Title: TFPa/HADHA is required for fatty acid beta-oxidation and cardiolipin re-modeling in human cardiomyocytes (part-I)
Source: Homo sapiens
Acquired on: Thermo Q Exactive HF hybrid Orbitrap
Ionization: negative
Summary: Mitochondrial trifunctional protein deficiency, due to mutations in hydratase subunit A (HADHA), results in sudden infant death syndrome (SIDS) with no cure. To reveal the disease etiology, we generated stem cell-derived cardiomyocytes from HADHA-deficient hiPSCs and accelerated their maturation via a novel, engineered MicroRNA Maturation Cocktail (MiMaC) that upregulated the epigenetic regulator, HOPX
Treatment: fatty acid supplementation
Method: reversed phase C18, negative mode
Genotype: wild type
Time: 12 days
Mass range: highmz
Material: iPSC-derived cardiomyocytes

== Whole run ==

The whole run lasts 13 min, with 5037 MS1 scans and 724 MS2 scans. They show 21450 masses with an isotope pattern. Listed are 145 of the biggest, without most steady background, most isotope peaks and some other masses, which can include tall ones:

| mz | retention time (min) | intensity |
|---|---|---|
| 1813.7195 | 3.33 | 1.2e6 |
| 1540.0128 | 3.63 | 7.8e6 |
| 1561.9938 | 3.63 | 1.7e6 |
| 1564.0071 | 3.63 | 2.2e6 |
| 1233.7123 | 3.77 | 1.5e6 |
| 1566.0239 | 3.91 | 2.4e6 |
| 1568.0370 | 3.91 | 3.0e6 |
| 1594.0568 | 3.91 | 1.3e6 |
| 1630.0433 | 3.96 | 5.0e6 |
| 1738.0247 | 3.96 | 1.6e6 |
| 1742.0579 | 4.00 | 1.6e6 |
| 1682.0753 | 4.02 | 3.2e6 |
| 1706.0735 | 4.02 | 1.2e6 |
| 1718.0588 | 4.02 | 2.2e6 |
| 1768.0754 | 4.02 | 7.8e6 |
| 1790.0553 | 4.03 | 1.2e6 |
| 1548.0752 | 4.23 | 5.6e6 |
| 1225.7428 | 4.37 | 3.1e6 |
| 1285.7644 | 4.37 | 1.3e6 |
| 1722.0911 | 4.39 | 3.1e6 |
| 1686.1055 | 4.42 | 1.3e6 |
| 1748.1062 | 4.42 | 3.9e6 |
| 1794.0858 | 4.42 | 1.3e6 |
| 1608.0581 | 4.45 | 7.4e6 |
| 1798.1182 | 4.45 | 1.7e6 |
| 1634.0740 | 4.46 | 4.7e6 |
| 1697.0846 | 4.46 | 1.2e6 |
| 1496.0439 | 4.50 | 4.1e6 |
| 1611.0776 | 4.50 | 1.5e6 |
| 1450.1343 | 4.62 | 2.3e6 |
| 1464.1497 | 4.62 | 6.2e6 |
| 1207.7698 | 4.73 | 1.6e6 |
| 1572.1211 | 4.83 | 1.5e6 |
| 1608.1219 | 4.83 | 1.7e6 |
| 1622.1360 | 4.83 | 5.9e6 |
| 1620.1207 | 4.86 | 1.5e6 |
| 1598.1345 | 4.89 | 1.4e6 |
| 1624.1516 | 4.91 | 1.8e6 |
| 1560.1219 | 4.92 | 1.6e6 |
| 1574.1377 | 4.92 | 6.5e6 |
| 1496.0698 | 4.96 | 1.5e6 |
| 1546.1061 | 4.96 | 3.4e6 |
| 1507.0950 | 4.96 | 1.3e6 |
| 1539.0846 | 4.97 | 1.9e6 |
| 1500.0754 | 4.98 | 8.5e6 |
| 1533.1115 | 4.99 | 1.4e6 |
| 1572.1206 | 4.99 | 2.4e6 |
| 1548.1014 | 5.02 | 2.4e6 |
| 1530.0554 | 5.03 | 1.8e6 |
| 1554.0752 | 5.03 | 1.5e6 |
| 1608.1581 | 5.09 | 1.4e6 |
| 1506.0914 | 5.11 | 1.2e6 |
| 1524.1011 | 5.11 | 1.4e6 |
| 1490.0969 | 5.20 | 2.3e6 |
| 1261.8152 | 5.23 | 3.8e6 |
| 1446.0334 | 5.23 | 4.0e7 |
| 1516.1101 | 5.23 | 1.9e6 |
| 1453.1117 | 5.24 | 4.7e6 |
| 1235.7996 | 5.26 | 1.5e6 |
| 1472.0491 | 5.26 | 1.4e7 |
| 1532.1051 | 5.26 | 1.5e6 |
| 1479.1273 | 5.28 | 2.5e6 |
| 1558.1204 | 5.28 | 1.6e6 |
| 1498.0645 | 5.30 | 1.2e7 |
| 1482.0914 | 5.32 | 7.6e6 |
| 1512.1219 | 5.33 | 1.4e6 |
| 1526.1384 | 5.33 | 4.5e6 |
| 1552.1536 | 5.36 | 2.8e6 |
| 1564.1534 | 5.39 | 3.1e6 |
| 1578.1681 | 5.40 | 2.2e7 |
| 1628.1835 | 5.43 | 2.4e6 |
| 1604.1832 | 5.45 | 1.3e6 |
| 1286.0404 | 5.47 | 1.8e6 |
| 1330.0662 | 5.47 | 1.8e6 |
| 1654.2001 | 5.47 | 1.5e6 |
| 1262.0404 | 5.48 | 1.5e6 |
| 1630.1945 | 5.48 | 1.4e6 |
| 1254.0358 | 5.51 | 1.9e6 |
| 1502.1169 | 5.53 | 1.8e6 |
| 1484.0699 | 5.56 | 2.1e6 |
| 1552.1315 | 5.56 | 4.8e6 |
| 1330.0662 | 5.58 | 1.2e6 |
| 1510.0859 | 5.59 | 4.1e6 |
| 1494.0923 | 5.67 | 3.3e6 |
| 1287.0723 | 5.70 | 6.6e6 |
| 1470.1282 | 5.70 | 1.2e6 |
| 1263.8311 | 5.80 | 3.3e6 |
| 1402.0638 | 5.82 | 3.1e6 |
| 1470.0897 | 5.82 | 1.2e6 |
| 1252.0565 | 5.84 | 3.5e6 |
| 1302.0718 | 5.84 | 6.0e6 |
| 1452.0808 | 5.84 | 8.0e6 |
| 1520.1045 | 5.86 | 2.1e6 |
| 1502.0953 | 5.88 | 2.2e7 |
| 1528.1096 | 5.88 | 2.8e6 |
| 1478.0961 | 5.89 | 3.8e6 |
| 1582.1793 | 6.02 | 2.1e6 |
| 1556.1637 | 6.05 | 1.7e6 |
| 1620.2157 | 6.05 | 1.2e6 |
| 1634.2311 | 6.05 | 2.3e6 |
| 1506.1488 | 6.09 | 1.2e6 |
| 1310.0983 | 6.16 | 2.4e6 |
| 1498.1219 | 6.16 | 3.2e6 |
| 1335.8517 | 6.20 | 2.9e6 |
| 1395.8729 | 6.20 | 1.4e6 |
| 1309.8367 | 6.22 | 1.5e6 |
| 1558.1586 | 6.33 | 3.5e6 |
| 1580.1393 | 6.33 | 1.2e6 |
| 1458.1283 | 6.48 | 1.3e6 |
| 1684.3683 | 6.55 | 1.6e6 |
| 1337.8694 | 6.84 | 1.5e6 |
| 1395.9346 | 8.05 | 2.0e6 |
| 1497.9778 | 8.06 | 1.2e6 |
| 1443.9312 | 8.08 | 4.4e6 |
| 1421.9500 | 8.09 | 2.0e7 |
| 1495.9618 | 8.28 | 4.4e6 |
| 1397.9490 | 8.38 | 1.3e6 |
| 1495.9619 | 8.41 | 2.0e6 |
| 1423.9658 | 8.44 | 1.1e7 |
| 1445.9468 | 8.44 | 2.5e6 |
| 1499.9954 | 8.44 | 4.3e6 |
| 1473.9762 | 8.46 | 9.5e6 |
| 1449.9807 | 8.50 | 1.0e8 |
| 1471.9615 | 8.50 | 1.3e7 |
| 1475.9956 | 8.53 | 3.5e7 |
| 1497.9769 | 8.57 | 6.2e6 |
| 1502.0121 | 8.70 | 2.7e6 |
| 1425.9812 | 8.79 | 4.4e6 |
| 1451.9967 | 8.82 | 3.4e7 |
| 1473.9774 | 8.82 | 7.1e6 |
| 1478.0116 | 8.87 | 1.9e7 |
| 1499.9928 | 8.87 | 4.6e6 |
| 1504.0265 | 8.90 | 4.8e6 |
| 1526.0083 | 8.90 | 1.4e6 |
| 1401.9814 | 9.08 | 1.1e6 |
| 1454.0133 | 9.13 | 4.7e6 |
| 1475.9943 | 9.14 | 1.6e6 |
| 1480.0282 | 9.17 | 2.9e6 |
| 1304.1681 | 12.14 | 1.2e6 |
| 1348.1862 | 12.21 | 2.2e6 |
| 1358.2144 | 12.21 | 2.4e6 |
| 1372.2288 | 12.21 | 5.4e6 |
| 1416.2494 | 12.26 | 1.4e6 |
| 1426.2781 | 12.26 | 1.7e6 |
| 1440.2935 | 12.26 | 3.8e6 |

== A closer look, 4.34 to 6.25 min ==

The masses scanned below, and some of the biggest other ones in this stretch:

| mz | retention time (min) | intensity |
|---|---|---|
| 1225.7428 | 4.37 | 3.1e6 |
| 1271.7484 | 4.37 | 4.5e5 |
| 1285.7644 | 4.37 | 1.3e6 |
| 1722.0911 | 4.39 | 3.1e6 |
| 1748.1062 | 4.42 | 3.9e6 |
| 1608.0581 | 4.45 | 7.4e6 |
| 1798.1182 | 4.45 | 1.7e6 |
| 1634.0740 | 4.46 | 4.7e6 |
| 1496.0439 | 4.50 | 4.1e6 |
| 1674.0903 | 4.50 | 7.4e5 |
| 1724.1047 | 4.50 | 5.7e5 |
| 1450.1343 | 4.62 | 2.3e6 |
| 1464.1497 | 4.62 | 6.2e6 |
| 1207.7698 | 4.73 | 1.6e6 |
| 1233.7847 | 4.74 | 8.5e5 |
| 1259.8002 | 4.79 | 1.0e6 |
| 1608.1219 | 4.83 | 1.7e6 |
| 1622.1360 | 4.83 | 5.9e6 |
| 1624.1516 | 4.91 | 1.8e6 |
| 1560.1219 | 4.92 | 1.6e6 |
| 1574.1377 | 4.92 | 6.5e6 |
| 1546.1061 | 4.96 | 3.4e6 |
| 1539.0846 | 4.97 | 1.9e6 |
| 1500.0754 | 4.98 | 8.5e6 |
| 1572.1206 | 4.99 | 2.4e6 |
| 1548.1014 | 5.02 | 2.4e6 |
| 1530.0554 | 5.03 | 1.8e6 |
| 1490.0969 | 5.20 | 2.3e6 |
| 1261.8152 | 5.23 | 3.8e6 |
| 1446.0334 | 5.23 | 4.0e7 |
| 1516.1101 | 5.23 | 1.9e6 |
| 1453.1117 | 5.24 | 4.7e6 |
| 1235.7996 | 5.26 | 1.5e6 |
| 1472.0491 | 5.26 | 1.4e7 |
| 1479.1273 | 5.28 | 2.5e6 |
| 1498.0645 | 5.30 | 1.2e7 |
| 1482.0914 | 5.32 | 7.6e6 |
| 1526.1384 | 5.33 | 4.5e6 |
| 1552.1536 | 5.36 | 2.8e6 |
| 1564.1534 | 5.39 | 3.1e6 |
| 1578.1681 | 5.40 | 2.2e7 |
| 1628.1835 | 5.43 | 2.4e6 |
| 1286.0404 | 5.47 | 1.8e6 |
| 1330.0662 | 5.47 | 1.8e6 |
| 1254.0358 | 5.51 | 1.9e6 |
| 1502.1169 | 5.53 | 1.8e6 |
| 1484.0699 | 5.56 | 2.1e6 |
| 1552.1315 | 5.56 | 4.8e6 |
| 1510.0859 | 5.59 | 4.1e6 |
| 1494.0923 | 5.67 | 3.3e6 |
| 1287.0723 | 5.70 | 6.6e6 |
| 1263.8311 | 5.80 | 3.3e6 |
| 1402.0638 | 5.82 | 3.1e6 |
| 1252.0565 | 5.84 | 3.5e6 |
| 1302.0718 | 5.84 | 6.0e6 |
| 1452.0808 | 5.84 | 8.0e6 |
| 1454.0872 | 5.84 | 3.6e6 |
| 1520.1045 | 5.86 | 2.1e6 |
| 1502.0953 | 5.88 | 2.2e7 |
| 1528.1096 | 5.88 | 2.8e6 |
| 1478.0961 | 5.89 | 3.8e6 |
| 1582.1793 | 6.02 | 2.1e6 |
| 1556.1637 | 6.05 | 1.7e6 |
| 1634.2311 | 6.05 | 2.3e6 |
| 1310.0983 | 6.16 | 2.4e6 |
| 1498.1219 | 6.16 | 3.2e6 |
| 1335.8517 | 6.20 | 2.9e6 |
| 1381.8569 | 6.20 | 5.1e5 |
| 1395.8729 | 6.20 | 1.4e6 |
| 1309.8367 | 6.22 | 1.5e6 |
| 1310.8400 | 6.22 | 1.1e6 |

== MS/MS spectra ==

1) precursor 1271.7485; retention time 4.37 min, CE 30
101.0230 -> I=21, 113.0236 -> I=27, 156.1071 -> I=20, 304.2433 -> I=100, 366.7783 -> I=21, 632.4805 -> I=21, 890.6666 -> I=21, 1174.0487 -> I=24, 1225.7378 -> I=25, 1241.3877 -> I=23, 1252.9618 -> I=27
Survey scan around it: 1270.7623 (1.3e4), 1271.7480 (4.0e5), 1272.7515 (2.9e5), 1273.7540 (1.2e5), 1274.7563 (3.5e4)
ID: Best ion formula, uncertain: C61H111N2O25-.

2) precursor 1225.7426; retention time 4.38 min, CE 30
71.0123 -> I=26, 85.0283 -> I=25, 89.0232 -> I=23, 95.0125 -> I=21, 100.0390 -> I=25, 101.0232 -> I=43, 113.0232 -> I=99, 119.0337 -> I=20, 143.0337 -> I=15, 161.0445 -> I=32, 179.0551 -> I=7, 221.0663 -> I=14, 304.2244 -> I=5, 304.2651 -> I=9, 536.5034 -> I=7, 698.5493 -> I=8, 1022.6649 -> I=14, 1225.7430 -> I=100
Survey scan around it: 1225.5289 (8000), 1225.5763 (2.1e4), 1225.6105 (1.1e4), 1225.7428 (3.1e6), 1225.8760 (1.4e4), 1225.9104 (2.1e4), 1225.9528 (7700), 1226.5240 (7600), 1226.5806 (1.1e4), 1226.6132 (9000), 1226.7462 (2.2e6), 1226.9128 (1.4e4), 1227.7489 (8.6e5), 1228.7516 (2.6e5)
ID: Comes out with scan 1, and together they fit one molecule, C60H110N2O23, as [M+HCOO]- there and [M-H]- here. The ion is then C60H109N2O23-.

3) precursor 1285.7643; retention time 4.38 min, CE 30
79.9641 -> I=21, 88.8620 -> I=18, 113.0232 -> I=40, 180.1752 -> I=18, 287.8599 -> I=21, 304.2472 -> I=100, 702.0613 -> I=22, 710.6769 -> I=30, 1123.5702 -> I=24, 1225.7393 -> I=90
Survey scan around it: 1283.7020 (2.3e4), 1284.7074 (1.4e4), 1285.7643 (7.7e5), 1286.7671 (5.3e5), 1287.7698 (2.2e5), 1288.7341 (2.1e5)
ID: Appears at about the same time as scan 1, and together they fit one molecule, C60H110N2O23, as [M+HCOO]- there and [M+CH3COO]- here. That would make the ion C62H113N2O25-.

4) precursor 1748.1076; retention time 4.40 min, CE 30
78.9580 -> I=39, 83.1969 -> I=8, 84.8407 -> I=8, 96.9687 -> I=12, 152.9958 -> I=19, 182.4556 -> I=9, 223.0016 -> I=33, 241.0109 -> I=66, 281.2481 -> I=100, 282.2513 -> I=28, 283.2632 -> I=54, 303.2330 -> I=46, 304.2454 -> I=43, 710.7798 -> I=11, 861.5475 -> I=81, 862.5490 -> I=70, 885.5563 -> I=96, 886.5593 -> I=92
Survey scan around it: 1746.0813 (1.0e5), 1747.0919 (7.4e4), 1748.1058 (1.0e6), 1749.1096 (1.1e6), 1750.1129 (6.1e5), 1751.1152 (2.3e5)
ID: Best ion formula, uncertain: C92H165O26P2-. This ion alone may not settle the call.

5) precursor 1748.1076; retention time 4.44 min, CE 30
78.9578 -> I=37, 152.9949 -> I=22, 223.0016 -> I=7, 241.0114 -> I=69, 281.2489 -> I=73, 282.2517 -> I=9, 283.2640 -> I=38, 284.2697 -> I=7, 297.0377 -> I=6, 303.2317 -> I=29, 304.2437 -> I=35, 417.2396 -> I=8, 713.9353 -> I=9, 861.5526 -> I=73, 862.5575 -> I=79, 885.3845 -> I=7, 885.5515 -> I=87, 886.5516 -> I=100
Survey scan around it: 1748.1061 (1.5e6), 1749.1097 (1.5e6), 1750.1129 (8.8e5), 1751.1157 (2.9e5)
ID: Best ion formula, uncertain: C92H165O26P2-. This ion alone may not settle the call. Some main peaks are unassigned, so the spectrum may be mixed.

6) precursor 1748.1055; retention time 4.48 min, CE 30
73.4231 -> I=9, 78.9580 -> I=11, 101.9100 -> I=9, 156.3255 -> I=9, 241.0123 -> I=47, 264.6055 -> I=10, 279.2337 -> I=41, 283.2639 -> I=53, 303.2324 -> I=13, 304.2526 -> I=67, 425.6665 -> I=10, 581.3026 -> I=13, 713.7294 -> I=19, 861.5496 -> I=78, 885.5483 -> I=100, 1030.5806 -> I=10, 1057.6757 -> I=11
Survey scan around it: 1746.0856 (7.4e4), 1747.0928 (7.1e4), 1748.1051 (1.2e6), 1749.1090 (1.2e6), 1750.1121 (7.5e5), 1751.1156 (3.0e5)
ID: Best ion formula, uncertain: C92H165O26P2-. This ion alone may not settle the call.

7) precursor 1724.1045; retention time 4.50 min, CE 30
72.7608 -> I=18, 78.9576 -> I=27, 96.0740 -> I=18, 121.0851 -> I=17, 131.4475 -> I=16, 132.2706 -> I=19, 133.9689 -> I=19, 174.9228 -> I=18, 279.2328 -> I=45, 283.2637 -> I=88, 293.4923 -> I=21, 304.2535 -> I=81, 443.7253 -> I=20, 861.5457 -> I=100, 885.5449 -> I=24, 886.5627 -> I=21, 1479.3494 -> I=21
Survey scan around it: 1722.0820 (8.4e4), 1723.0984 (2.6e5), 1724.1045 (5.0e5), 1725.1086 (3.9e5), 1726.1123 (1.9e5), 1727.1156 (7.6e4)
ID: Composition C90H165O26P2-; not identified further. This ion alone may not settle the call. Some main peaks are unassigned, so the spectrum may be mixed.

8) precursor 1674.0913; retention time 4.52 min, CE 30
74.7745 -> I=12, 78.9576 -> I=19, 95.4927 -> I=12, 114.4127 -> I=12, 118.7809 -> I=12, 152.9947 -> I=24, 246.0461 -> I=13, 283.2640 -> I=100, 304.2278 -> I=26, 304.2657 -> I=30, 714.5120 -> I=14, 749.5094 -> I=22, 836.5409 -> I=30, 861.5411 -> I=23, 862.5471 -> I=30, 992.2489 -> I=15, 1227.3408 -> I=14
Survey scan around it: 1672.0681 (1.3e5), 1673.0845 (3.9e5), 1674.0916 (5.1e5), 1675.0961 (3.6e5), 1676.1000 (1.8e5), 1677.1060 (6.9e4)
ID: Composition C92H159N2O20P2-; not identified further. This ion alone may not settle the call.

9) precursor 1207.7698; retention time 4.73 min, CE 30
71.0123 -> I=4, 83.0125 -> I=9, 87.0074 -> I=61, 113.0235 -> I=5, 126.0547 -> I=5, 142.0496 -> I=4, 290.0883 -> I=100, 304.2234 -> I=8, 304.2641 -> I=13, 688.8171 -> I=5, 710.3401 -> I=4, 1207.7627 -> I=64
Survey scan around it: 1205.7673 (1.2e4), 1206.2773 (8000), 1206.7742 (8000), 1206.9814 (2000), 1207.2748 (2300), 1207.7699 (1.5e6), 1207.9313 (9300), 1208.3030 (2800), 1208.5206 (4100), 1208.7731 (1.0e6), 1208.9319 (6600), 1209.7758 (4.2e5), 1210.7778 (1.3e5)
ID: [M-H]- of C61H112N2O21; a weak lead is GM3 d20:1/18:0, CCCCCCCCCCCCCCCC=CC(O)C(COC1OC(CO)C(OC2OC(CO)C(O)C(OC3(C(=O)O)CC(O)C(NC(C)=O)C(C(O)C(O)CO)O3)C2O)C(O)C1O)NC(=O)CCCCCCCCCCCCCCCCC or something close to it. This scan alone may not settle the call.
Fragment ions: 1207.7627 precursor | 304.2641 C20H34NO- | 290.0883 C11H16NO8- | 113.0235 C5H5O3-
Possible structures for C61H112N2O21 [M-H]- (probability): 0.08 GM3 d20:1/18:0, CCCCCCCCCCCCCCCC=CC(O)C(COC1OC(CO)C(OC2OC(CO)C(O)C(OC3(C(=O)O)CC(O)C(NC(C)=O)C(C(O)C(O)CO)O3)C2O)C(O)C1O)NC(=O)CCCCCCCCCCCCCCCCC | 0.05 GM3 d18:1/20:0, CCCCCCCCCCCCCC=CC(O)C(COC1OC(CO)C(OC2OC(CO)C(O)C(OC3(C(=O)O)CC(O)C(NC(C)=O)C(C(O)C(O)CO)O3)C2O)C(O)C1O)NC(=O)CCCCCCCCCCCCCCCCCCC | 0.87 something else

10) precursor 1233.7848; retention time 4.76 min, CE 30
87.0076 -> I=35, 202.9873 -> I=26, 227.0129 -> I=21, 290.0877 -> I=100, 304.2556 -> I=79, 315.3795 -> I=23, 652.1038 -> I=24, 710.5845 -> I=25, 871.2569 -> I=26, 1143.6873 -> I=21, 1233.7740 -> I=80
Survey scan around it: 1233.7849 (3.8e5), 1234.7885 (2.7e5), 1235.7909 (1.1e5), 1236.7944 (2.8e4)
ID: Best ion formula, uncertain: C63H113N2O21-.

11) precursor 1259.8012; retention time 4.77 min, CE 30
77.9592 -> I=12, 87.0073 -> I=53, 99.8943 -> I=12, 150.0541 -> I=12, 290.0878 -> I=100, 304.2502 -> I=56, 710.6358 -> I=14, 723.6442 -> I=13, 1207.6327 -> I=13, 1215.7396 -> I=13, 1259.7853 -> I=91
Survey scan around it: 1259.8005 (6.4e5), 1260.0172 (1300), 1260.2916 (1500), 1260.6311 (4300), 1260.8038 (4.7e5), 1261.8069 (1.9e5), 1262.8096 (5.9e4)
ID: Best ion formula, uncertain: C65H115N2O21-.
Fragment ions: 1259.7853 precursor | 1215.7396 C62H107N2O21- loss of C3H8 | 304.2502 C16H34NO4- | 290.0878 C11H16NO8-
Possible structures for C65H116N2O21 [M-H]- (probability): 0.16 GM3 d20:0/22:3, CCCCCC=CCC=CCC=CCCCCCCCCC(=O)NC(COC1OC(CO)C(OC2OC(CO)C(O)C(OC3(C(=O)O)CC(O)C(NC(C)=O)C(C(O)C(O)CO)O3)C2O)C(O)C1O)C(O)CCCCCCCCCCCCCCCCC | 0.05 GM3 d20:1/22:2, CCCCCC=CCC=CCCCCCCCCCCCC(=O)NC(COC1OC(CO)C(OC2OC(CO)C(O)C(OC3(C(=O)O)CC(O)C(NC(C)=O)C(C(O)C(O)CO)O3)C2O)C(O)C1O)C(O)C=CCCCCCCCCCCCCCCC | 0.03 CCC=CCC=CCCCCCCCCCCCCCCCCC(=O)NC(COC1OC(CO)C(OC2OC(CO)C(O)C(OC3(C(=O)O)CC(O)C(NC(C)=O)C(C(O)C(O)CO)O3)C2O)C(O)C1O)C(O)C=CCCCCCCCCCCCCC | 0.76 something else

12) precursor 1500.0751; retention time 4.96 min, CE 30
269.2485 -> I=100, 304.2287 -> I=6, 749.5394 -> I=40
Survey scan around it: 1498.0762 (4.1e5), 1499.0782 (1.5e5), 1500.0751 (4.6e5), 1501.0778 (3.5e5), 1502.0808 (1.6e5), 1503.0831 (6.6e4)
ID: Best ion formula, uncertain: C80H157O20P2-.
Fragment ions: 269.2485 C17H33O2-

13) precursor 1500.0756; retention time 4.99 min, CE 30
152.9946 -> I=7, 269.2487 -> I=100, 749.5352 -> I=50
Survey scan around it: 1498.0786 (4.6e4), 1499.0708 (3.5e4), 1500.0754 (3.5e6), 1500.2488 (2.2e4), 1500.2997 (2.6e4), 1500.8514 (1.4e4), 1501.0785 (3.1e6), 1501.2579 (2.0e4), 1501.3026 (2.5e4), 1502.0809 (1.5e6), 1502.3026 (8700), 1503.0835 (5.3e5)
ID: Composition C80H157O20P2-; not identified further. This ion alone may not settle the call.
Fragment ions: 269.2487 C17H33O2-

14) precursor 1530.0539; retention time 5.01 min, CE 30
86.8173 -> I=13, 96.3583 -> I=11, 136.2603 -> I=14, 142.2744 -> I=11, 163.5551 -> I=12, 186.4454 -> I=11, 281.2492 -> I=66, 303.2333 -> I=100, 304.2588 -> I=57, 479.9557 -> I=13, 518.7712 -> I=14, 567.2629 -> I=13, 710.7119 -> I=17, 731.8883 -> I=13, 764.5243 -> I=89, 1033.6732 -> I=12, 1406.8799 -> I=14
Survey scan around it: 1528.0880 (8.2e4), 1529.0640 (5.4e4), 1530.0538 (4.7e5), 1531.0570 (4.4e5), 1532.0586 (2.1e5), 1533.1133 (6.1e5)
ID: Composition C86H151N2O16P2-; not identified further. This ion alone may not settle the call. Some main peaks are unassigned, so the spectrum may be mixed.

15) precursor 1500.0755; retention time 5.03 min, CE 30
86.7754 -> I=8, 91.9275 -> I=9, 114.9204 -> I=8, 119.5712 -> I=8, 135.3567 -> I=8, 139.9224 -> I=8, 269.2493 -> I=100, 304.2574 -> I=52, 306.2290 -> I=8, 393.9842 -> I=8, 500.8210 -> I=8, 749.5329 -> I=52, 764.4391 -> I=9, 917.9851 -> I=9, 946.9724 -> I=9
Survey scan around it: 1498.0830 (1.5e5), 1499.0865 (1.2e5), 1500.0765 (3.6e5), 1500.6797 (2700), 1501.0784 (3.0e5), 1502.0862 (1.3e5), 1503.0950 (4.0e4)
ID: Composition C80H157O20P2-; not identified further. This ion alone may not settle the call. Some main peaks are unassigned, so the spectrum may be mixed.

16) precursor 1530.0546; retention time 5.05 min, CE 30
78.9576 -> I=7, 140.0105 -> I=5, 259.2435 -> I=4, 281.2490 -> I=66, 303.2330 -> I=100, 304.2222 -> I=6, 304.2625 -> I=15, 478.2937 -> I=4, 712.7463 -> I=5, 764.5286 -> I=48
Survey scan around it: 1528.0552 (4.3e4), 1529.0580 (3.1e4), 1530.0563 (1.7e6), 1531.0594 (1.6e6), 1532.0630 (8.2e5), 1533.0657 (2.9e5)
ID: [2M-H]- of PE 38:5, C43H76NO8P. This ion alone may not settle the call.
Fragment ions: 478.2937 C23H45NO7P- | 303.2330 C20H31O2- | 281.2490 C18H33O2- | 259.2435 C19H31-

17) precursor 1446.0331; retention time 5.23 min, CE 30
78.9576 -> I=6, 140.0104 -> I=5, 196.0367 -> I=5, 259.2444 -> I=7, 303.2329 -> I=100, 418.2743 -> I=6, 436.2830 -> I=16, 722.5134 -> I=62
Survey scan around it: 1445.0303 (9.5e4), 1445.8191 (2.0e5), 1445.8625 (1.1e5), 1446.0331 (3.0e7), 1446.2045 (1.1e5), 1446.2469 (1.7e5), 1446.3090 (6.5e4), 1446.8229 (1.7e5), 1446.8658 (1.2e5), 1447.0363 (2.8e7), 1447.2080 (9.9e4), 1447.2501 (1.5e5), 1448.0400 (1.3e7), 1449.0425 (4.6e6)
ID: Best ion formula, uncertain: C82H147N2O14P2-. This ion alone may not settle the call.
Fragment ions: 436.2830 C21H43NO6P- | 303.2329 C20H31O2-

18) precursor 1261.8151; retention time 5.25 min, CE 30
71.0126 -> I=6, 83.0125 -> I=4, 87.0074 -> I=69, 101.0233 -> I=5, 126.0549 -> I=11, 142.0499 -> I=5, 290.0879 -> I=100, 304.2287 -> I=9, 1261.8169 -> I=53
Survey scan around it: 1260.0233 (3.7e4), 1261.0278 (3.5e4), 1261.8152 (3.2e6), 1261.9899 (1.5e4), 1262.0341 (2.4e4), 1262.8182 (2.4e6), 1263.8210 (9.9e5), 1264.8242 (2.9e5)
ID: C65H117N2O21-; most likely C65H118N2O21 as [M-H]-. No structure assigned. Likely class: Sphingolipids. This scan alone may not settle the call.
Fragment ions: 1261.8169 precursor | 304.2287 C19H30NO2- | 290.0879 C11H16NO8-
Possible structures for C65H118N2O21 [M-H]- (probability): 0.17 GM3 d18:1/24:1, CCCCCCCCC=CCCCCCCCCCCCCCC(=O)NC(COC1OC(CO)C(OC2OC(CO)C(O)C(OC3(C(=O)O)CC(O)C(NC(C)=O)C(C(O)C(O)CO)O3)C2O)C(O)C1O)C(O)C=CCCCCCCCCCCCCC | 0.08 GM3 d20:1/22:1, CCCCCCCCC=CCCCCCCCCCCCC(=O)NC(COC1OC(CO)C(OC2OC(CO)C(O)C(OC3(C(=O)O)CC(O)C(NC(C)=O)C(C(O)C(O)CO)O3)C2O)C(O)C1O)C(O)C=CCCCCCCCCCCCCCCC | 0.03 CCCCCCC=CCCCCCCCCCC(=O)NC(COC1OC(CO)C(OC2OC(CO)C(O)C(OC3(C(=O)O)CC(O)C(NC(C)=O)C(C(O)C(O)CO)O3)C2O)C(O)C1O)C(O)C=CCCCCCCCCCCCCCCCCCCC | 0.72 something else

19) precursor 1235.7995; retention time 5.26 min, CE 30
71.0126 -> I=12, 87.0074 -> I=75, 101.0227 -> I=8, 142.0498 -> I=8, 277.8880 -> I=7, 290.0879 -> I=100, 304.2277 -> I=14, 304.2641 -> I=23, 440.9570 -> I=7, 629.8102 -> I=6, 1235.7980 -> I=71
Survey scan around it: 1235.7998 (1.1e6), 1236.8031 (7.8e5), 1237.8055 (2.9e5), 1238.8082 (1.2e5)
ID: Best ion formula, uncertain: C63H115N2O21-. Likely class: Sphingolipids.
Fragment ions: 1235.7980 precursor | 304.2641 C20H34NO- | 304.2277 C19H30NO2- | 290.0879 C11H16NO8-

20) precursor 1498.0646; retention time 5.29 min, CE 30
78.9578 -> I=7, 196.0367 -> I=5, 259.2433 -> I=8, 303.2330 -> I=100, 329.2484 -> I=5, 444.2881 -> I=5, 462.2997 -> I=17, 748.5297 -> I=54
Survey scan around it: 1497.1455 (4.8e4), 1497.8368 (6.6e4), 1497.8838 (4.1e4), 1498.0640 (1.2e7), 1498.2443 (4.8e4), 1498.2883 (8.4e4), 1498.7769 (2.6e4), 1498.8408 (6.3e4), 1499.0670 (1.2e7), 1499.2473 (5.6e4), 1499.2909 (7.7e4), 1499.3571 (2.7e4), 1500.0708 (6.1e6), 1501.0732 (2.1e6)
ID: Best ion formula, uncertain: C86H151N2O14P2-. Likely class: Glycerophospholipids. This ion alone may not settle the call.
Fragment ions: 444.2881 C23H43NO5P- | 303.2330 C20H31O2- | 259.2433 C19H31-

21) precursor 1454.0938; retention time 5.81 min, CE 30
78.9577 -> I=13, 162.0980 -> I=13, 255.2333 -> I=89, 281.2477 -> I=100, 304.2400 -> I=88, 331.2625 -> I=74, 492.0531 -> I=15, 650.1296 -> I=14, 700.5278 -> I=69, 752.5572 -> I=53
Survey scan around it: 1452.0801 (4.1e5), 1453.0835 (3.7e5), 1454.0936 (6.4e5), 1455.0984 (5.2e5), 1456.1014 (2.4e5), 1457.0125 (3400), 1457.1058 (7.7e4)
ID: Best ion formula, uncertain: C82H155N2O14P2-. Likely class: Glycerophospholipids. This ion alone may not settle the call.
Fragment ions: 281.2477 C18H33O2- | 255.2333 C16H31O2-

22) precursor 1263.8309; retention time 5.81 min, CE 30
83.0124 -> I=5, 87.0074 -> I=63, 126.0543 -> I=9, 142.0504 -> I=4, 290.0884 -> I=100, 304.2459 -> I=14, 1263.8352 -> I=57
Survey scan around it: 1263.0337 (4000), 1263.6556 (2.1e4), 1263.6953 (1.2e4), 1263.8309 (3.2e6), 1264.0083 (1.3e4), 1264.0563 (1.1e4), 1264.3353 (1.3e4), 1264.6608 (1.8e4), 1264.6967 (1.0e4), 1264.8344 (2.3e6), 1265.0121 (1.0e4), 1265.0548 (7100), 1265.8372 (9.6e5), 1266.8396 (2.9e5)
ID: C65H119N2O21-; most likely C65H120N2O21 as [M-H]-. No structure assigned. Likely class: Sphingolipids. This scan alone may not settle the call.
Fragment ions: 1263.8352 precursor | 290.0884 C11H16NO8- | 142.0504 C6H8NO3-
Possible structures for C65H120N2O21 [M-H]- (probability): 0.10 GM3 d18:1/24:0, CCCCCCCCCCCCCC=CC(O)C(COC1OC(CO)C(OC2OC(CO)C(O)C(OC3(C(=O)O)CC(O)C(NC(C)=O)C(C(O)C(O)CO)O3)C2O)C(O)C1O)NC(=O)CCCCCCCCCCCCCCCCCCCCCCC | 0.08 GM3 d20:1/22:0, CCCCCCCCCCCCCCCC=CC(O)C(COC1OC(CO)C(OC2OC(CO)C(O)C(OC3(C(=O)O)CC(O)C(NC(C)=O)C(C(O)C(O)CO)O3)C2O)C(O)C1O)NC(=O)CCCCCCCCCCCCCCCCCCCCC | 0.82 something else

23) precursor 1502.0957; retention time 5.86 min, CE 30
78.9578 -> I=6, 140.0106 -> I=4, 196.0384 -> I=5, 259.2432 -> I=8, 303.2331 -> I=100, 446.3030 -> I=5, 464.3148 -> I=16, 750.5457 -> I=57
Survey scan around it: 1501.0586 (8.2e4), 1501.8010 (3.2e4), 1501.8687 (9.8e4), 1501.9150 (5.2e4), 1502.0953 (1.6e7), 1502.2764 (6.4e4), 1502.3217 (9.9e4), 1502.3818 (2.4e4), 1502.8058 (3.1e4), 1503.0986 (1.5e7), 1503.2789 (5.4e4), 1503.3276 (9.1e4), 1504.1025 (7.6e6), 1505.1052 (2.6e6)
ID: Composition C86H155N2O14P2-; not identified further. Likely class: Glycerophospholipids. This ion alone may not settle the call.
Fragment ions: 446.3030 C23H45NO5P- | 303.2331 C20H31O2- | 259.2432 C19H31- | 196.0384 C5H11NO5P-

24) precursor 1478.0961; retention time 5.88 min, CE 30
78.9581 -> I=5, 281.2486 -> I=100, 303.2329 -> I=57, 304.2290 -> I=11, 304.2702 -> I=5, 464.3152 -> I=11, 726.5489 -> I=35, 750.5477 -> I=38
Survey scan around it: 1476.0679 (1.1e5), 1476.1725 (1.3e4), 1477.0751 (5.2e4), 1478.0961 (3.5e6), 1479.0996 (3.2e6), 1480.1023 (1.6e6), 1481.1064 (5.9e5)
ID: Best ion formula, uncertain: C84H155N2O14P2-.
Fragment ions: 304.2290 C19H30NO2- | 303.2329 C20H31O2- | 281.2486 C18H33O2- | 78.9581 O3P-

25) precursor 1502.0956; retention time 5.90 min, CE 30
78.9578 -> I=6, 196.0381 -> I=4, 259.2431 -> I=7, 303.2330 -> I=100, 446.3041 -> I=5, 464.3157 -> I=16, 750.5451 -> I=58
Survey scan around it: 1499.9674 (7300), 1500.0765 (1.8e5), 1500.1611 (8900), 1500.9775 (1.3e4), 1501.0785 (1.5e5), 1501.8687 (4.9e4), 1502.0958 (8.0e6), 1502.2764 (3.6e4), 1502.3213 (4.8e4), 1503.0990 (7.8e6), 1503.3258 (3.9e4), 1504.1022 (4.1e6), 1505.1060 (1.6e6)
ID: Composition C86H155N2O14P2-; not identified further. Likely class: Glycerophospholipids. This ion alone may not settle the call.
Fragment ions: 446.3041 C23H45NO5P- | 303.2330 C20H31O2- | 259.2431 C19H31- | 196.0381 C5H11NO5P-

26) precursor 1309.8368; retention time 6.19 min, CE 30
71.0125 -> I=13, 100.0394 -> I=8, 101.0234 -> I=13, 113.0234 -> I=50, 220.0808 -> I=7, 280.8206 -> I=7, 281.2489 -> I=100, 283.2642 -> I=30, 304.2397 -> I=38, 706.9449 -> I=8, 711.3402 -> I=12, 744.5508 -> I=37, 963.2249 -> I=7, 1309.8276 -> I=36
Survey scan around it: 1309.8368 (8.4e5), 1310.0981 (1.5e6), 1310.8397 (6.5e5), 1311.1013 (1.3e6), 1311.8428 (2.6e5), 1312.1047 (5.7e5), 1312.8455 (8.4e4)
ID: Best ion formula, uncertain: C66H121N2O23-. The spectrum may be mixed.
Fragment ions: 1309.8276 precursor | 304.2397 C20H32O2-• | 283.2642 C18H35O2- | 281.2489 C18H33O2- | 113.0234 C5H5O3- | 100.0394 C4H6NO2-

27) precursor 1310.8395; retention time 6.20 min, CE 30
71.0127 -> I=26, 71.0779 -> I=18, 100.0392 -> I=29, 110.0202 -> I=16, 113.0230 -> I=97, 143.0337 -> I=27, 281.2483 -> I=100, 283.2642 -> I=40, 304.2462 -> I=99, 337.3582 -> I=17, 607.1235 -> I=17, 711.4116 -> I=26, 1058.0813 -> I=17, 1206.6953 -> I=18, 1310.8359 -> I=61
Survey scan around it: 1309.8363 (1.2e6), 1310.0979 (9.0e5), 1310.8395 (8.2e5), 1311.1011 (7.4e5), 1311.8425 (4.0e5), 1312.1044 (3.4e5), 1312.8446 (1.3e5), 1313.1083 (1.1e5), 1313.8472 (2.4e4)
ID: Best ion formula, uncertain: C66H121N2O23-. What was isolated is the M+1 isotope of that ion.

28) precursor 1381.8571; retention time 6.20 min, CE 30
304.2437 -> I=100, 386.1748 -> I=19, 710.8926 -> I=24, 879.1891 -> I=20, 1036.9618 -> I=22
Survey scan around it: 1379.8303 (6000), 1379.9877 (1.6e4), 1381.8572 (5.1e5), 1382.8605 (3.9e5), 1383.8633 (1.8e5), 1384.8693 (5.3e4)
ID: Best ion formula, uncertain: C69H125N2O25-. This ion alone may not settle the call.

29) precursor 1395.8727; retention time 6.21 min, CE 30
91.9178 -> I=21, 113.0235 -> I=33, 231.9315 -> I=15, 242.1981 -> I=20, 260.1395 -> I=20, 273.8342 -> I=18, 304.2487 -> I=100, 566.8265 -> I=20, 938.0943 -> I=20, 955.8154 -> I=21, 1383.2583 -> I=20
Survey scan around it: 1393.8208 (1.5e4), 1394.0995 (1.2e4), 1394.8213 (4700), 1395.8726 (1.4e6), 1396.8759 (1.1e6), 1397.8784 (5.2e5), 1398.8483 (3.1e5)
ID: Comes out with scan 28, and the two masses fit one molecule, C68H124N2O23, as [M+HCOO]- there and [M+CH3COO]- here. The ion is then C70H127N2O25-.
Fragment ions: 955.8154 C57H111O10- | 304.2487 C16H34NO4- | 113.0235 C5H5O3-

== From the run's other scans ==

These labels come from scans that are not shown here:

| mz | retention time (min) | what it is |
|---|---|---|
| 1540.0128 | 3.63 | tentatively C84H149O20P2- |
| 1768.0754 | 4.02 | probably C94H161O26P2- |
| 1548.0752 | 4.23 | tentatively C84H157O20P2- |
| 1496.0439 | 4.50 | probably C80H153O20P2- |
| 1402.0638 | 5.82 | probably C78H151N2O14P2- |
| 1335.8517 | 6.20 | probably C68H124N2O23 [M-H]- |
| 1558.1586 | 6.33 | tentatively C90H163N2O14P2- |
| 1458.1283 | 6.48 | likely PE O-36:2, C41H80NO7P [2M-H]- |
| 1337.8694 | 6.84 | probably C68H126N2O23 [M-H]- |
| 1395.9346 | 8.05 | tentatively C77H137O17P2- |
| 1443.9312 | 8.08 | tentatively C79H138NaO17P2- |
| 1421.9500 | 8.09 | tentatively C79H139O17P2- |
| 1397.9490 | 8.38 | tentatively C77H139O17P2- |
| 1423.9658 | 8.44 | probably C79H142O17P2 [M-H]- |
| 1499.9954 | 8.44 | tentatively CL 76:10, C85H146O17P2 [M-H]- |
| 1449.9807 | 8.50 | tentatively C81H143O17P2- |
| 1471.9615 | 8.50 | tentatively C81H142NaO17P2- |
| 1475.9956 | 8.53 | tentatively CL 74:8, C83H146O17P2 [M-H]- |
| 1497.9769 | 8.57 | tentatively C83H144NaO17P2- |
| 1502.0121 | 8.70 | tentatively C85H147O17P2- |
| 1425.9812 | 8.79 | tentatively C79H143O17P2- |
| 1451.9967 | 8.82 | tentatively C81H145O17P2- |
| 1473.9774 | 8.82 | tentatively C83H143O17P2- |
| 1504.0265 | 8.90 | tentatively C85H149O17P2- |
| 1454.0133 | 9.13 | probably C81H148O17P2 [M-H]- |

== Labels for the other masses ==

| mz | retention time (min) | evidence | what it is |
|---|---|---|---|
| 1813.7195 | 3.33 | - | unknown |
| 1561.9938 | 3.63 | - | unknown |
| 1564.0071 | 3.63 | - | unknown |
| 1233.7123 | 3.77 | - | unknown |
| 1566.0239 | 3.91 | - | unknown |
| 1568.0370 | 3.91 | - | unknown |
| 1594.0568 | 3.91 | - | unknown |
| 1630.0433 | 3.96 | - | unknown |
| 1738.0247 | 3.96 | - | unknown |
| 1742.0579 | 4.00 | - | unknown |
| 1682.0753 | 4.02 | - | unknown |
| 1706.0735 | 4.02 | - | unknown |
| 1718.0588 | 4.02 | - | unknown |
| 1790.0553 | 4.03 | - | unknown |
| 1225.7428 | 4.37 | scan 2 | probably C60H109N2O23-, which with 1271.7484 and 1285.7644 fits [M-H]- of C60H110N2O23 |
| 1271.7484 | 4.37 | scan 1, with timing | probably [M+HCOO]- of the molecule that gives 1225.7428 (C60H110N2O23) |
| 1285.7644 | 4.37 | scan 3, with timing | probably [M+CH3COO]- of the molecule that gives 1225.7428 (C60H110N2O23) |
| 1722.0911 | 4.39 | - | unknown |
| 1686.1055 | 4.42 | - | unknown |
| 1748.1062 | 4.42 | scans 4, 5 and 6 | tentatively C92H165O26P2- |
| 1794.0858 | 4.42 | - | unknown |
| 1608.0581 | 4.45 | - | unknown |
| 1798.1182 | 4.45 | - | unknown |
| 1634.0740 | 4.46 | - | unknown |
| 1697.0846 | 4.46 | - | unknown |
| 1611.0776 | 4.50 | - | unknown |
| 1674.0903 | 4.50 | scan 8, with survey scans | probably an isotope peak of 1673.0845, and not the ion that its scan alone suggests |
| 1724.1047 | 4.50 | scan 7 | probably C90H165O26P2- (the spectrum may be mixed) |
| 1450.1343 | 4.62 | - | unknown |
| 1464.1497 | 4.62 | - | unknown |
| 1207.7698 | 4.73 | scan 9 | tentatively GM3 d20:1/18:0 or an isomer, C61H112N2O21 [M-H]- |
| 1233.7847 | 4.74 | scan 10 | tentatively C63H113N2O21- |
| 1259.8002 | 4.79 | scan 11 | tentatively C65H115N2O21- |
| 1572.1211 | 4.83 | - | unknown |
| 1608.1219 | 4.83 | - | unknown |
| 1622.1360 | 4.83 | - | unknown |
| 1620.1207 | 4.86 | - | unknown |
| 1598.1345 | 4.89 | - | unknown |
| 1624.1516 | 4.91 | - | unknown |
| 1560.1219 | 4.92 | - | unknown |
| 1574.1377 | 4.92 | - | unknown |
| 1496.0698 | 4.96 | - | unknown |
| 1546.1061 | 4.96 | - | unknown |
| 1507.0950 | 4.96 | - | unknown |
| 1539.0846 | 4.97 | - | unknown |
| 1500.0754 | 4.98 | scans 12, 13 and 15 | tentatively C80H157O20P2- |
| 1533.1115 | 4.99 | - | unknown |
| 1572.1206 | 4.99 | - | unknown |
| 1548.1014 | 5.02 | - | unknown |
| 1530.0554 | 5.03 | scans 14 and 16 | likely PE 38:5, C43H76NO8P [2M-H]- |
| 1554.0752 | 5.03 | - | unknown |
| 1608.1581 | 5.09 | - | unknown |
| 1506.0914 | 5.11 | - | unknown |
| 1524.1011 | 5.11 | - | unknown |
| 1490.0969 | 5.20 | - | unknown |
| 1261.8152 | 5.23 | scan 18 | probably C65H118N2O21 [M-H]- |
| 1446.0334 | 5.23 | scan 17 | tentatively C82H147N2O14P2- |
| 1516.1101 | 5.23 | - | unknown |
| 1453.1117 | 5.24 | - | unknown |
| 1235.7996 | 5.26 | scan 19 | tentatively C63H115N2O21- |
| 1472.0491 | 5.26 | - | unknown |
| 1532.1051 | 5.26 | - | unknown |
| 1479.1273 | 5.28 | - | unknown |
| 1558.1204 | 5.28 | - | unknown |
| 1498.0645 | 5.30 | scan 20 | tentatively C86H151N2O14P2- |
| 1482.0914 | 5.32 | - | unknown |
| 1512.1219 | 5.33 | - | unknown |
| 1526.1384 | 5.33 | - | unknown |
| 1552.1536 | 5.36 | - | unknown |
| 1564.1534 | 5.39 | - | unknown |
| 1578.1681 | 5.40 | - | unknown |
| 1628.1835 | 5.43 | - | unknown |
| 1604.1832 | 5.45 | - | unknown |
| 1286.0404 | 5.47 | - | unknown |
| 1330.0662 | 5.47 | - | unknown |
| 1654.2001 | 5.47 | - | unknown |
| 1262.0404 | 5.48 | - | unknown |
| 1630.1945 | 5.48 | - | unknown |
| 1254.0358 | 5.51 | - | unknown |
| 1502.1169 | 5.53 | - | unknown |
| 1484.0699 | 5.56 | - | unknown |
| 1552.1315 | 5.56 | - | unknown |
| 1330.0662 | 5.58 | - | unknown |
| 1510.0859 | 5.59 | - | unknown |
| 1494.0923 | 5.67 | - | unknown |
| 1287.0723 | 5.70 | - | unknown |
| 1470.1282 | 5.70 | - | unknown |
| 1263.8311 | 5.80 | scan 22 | probably C65H120N2O21 [M-H]- |
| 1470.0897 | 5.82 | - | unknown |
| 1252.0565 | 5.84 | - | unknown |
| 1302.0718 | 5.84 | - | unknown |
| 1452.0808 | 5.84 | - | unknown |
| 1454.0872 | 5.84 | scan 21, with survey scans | probably an isotope peak of 1452.0808, and not the ion that its scan alone suggests |
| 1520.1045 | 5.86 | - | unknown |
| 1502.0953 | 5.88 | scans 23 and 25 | probably C86H155N2O14P2- |
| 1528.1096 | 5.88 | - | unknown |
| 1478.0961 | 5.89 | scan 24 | tentatively C84H155N2O14P2- |
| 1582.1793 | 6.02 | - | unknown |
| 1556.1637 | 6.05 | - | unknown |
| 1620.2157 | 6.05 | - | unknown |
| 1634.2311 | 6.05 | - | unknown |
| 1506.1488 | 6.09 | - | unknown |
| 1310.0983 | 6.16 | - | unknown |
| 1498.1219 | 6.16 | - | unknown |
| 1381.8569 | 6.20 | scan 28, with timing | probably [M+HCOO]- of the molecule that gives 1335.8517 (C68H124N2O23) |
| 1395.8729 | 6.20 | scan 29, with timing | probably [M+CH3COO]- of the molecule that gives 1335.8517 (C68H124N2O23) |
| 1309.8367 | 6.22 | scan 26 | tentatively C66H121N2O23- (the spectrum may be mixed) |
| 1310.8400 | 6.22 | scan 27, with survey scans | probably an isotope peak of 1309.8367 |
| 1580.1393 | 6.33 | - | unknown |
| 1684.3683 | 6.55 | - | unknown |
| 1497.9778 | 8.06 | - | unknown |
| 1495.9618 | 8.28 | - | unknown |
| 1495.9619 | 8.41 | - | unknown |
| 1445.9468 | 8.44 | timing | probably [M+Na-2H]- of the molecule that gives 1423.9658 (C79H142O17P2) |
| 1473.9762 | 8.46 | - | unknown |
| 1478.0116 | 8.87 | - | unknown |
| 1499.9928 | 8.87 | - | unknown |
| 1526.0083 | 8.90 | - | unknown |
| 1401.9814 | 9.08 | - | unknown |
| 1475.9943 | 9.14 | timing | probably [M+Na-2H]- of the molecule that gives 1454.0133 (C81H148O17P2) |
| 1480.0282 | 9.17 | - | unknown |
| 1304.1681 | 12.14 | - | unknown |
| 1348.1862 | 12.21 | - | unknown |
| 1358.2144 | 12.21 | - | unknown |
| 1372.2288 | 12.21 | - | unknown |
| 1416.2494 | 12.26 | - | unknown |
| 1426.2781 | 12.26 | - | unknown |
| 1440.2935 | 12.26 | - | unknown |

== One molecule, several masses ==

- At 4.37 min, 3 masses probably come from one molecule, C60H110N2O23: 1225.7428 [M-H]-, 1271.7484 [M+HCOO]- and 1285.7644 [M+CH3COO]-.
- At 6.20 min, 3 masses probably come from one molecule, C68H124N2O23: 1335.8517 [M-H]-, 1381.8569 [M+HCOO]- and 1395.8729 [M+CH3COO]-.
- At 8.44 min, 2 masses probably come from one molecule, C79H142O17P2: 1423.9658 [M-H]- and 1445.9468 [M+Na-2H]-.
- At 9.13 min, 2 masses probably come from one molecule, C81H148O17P2: 1454.0133 [M-H]- and 1475.9943 [M+Na-2H]-.